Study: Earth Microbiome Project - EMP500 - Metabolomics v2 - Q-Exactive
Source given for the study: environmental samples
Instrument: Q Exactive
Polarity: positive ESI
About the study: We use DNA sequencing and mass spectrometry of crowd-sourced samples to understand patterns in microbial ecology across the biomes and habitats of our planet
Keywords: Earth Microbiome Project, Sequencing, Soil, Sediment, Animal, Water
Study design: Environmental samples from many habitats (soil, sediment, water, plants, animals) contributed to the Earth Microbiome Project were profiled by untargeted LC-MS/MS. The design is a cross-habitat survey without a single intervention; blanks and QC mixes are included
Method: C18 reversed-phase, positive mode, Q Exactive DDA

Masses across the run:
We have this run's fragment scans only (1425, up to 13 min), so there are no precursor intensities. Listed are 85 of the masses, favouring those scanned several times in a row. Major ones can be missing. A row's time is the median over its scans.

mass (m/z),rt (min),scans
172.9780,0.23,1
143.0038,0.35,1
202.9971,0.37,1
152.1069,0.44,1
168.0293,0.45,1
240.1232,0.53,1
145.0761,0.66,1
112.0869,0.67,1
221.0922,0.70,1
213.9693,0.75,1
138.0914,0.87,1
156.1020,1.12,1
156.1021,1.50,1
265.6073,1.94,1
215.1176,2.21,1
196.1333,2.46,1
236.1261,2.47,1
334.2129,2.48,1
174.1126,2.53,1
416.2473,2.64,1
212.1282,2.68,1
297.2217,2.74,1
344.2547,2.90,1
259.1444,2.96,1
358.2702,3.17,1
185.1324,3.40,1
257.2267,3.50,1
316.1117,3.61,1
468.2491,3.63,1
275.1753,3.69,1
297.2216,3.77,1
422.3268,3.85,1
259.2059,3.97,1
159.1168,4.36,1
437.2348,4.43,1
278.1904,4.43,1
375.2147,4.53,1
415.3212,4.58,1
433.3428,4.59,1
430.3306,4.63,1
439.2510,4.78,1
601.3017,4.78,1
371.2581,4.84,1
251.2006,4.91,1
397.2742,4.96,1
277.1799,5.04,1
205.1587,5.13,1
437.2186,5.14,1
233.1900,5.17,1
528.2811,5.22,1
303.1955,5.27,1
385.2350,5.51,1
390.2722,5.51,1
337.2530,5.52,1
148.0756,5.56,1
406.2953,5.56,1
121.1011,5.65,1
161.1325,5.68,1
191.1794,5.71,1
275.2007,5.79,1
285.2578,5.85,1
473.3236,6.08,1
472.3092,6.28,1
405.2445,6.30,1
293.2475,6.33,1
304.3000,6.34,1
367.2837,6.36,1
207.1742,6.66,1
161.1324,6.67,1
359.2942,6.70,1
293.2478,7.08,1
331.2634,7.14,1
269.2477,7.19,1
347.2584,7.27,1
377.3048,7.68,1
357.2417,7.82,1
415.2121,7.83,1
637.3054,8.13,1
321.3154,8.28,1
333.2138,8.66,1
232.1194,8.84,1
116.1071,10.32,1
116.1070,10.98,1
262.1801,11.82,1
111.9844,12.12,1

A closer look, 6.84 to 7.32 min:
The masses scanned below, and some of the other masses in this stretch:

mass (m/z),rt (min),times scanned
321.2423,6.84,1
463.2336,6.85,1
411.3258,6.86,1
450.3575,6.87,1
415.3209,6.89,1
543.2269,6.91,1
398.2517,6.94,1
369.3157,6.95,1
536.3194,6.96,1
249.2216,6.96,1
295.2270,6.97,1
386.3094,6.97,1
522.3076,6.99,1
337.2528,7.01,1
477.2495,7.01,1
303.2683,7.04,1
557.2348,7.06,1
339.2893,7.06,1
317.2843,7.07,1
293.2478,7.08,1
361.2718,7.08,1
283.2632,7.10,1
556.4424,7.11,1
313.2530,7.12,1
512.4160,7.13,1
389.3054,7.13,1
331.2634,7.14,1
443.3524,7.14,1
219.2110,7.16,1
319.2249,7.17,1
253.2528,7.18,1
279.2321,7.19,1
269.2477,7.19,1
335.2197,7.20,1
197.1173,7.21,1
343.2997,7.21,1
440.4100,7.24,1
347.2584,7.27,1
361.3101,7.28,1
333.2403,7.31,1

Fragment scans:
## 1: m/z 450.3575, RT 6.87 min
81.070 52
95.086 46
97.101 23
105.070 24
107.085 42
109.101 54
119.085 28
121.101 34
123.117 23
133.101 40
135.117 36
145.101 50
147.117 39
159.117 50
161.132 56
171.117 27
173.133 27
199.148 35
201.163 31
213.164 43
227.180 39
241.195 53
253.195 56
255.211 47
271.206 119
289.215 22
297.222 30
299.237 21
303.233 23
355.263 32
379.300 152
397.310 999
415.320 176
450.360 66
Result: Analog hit: trihydroxycholestanoic acid | CC(CCCC(C)C1CCC2C3C(O)CC4CC(O)CCC4(C)C3CC(O)C12C)C(=O)O | [M+NH4]+ | delta -18.0106 | -H2O. That gives C27H48NO4+. The scaffold is a hypothesis.

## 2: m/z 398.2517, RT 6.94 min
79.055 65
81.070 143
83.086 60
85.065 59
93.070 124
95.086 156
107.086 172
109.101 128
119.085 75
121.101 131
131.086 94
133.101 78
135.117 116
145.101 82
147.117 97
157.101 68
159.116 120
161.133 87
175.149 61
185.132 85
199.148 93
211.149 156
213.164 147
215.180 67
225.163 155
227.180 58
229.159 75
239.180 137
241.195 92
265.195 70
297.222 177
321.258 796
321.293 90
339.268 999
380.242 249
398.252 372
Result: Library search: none. Candidate ion formulas, none certain: C25H36NOS+, score 0.32. Losses from the precursor: H2O to 380.242. Low-mass fragments fit 109.101 C8H13+, 107.086 C8H11+, 95.086 C7H11+, 93.070 C7H9+, 81.070 C6H9+.

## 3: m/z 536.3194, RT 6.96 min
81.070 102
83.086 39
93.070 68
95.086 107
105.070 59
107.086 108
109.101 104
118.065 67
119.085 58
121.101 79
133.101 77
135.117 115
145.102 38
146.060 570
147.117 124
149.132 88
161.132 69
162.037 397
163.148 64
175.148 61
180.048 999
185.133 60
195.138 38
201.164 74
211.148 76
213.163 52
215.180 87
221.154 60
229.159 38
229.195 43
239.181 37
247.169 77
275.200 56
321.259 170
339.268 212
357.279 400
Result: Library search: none. Candidate ion formulas, none certain: C33H46NO3S+, score 0.23. Low-mass fragments fit 149.132 C11H17+, 109.101 C8H13+, 107.086 C8H11+, 95.086 C7H11+, 81.070 C6H9+.

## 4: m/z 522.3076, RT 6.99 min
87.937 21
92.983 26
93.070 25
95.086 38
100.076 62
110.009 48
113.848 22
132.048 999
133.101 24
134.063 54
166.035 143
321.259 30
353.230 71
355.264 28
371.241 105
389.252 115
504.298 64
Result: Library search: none. Candidate ion formulas, none certain: C23H49NNaO8S+, score 0.23. Low-mass fragments fit 100.076 C5H10NO+.

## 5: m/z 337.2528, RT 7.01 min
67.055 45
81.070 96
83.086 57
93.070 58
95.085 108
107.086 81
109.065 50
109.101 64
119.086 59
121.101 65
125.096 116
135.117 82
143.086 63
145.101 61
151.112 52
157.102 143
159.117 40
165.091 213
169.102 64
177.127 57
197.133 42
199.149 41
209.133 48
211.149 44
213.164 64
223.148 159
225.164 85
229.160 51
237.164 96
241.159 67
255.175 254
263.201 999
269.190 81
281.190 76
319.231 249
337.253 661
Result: Ion formula probably C24H33O+. The call may need more than this one scan. Some main peaks are unassigned, so the spectrum may be mixed.

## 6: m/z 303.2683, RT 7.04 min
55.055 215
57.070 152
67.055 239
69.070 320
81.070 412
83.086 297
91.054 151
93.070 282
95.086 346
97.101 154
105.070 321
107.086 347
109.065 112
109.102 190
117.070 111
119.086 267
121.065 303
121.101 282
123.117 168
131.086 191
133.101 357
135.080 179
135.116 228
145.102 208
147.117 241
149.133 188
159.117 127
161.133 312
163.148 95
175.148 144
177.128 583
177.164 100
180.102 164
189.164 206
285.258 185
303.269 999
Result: Assigned ions: 177.128 C12H17O+, 81.070 C6H9+. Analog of FA 20:4; mass difference -1.9793, +CH2 -O. So [M+H]+ of C21H34O. The formula is firmer than the structure.

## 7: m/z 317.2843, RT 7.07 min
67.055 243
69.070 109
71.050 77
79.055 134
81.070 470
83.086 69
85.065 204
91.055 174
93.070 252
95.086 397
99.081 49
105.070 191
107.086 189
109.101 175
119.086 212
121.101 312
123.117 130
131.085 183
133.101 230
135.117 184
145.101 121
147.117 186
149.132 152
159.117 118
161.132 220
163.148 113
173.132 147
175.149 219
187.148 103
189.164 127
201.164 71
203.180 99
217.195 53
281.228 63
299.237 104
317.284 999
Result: A weak lead: FA 22:3, C22H38O2, [M+H-H2O]+.

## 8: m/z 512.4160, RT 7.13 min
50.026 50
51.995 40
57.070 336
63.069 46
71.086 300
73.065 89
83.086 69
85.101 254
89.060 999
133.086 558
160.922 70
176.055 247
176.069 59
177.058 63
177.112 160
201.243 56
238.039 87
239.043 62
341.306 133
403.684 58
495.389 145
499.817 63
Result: Assigned product ions: 177.112 C8H17O4+, 176.055 C6H10NO5+, 89.060 C4H9O2+, 85.101 C6H13+, 71.086 C5H11+, 57.070 C4H9+. The ion is C26H58NO8+. Class: Organooxygen compounds.

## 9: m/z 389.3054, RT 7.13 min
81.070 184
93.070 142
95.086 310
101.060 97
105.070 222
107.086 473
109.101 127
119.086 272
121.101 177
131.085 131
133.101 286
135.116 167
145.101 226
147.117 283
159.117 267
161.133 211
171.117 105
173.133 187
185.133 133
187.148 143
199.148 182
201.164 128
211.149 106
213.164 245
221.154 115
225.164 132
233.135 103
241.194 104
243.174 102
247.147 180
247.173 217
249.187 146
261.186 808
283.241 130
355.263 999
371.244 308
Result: Assigned product ions: 355.263 C24H35O2+, 261.186 C17H25O2+, 159.117 C12H15+, 119.086 C9H11+, 107.086 C8H11+, 95.086 C7H11+. Ion formula probably C25H41O3+.

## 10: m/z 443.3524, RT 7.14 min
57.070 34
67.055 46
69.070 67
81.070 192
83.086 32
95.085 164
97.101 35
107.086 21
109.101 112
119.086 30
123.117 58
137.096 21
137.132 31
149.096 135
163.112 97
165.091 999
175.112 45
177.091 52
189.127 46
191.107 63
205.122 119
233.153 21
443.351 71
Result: Assigned product ions: 165.091 C10H13O2+, 95.085 C7H11+, 81.070 C6H9+. The ion is C29H47O3+. Class: Prenol lipids.

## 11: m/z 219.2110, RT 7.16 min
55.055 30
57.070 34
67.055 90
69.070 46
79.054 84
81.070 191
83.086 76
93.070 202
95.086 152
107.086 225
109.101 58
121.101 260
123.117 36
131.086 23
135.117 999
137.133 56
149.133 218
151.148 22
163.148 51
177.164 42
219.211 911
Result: The ion is C16H27+.

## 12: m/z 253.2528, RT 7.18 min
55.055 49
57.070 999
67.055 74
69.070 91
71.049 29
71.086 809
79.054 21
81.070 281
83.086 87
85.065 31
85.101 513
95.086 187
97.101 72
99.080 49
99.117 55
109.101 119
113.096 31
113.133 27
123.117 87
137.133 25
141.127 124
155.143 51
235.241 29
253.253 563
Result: Fragment formulas: 71.086 C5H11+, 57.070 C4H9+. The ion is C17H33O+. Class: Fatty Acyls.

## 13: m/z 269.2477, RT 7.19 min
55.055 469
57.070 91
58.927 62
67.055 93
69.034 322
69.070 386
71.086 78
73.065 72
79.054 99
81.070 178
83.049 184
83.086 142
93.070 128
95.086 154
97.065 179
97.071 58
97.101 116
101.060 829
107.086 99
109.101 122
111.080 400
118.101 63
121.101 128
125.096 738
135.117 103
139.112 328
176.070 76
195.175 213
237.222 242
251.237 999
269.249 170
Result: The ion is C17H33O2+.

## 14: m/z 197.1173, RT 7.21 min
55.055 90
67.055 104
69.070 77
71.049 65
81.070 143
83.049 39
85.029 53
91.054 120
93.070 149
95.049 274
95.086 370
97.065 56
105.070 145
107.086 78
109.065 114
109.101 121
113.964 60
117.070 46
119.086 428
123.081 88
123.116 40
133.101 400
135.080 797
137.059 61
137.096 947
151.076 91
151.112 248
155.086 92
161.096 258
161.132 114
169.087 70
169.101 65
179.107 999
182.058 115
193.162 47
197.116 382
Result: Assigned product ions: 179.107 C11H15O2+, 137.096 C9H13O+. The ion is C11H17O3+.

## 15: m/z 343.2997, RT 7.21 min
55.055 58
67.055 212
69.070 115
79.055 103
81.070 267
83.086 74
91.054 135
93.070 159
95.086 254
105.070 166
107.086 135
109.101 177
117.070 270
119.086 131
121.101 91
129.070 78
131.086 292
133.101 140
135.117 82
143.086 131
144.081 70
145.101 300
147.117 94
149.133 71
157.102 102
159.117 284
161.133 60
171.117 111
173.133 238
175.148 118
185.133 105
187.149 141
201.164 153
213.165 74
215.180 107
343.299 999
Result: The ion is C24H39O+.

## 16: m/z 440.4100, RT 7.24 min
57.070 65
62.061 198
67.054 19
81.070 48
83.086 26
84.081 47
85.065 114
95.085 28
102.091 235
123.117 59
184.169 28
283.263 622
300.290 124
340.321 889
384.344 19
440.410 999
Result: Assigned ions: 340.321 C21H42NO2+, 283.263 C18H35O2+. C27H54NO3+; most likely C27H53NO3 as [M+H]+. No structure assigned.
Structure candidates for C27H53NO3 [M+H]+, most likely first: CCCCCCCCCCCCCCCC(=O)OCCN1C(C)(C)CC(O)CC1(C)C (in silico) 20%; not listed 80%

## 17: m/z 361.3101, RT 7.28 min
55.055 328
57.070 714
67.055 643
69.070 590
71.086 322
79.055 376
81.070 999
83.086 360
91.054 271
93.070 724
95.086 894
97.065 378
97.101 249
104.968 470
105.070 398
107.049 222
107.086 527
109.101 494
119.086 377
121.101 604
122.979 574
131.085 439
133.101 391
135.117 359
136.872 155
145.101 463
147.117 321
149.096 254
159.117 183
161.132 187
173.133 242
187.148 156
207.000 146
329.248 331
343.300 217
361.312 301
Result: The ion is C24H41O2+. Class: Fatty Acyls.

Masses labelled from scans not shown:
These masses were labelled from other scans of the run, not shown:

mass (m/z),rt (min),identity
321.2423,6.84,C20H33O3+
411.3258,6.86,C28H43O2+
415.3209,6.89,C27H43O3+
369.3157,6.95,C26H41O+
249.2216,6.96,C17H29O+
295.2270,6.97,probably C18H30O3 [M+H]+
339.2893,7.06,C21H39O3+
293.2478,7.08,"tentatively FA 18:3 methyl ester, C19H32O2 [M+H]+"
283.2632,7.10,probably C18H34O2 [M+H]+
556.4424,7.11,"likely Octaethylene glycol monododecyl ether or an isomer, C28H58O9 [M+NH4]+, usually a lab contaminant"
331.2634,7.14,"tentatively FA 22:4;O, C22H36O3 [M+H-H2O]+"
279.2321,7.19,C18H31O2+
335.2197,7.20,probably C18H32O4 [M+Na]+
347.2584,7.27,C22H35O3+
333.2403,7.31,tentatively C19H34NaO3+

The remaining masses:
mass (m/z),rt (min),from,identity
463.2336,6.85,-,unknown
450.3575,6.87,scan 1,C27H48NO4+
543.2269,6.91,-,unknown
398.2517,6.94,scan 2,unknown
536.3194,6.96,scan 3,unknown
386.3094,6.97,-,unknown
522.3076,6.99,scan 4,unknown
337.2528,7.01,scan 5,tentatively C24H33O+ (the spectrum may be mixed)
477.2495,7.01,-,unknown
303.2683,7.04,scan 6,probably C21H34O [M+H]+
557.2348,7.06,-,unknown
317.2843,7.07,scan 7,"tentatively FA 22:3, C22H38O2 [M+H-H2O]+"
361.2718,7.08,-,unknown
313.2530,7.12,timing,probably [M+H-2H2O]+ of the molecule that gives 331.2634 (tentatively FA 22:4;O)
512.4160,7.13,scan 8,C26H58NO8+
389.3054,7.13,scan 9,tentatively C25H41O3+
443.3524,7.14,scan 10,C29H47O3+
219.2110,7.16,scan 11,C16H27+
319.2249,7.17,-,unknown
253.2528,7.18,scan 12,C17H33O+
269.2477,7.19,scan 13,C17H33O2+
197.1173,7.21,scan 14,C11H17O3+
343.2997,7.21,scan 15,C24H39O+
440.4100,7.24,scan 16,probably C27H53NO3 [M+H]+
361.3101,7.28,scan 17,C24H41O2+

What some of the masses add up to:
- At 7.14 min, 2 masses probably come from one molecule, tentatively FA 22:4;O (C22H36O3): 331.2634 [M+H-H2O]+ and 313.2530 [M+H-2H2O]+.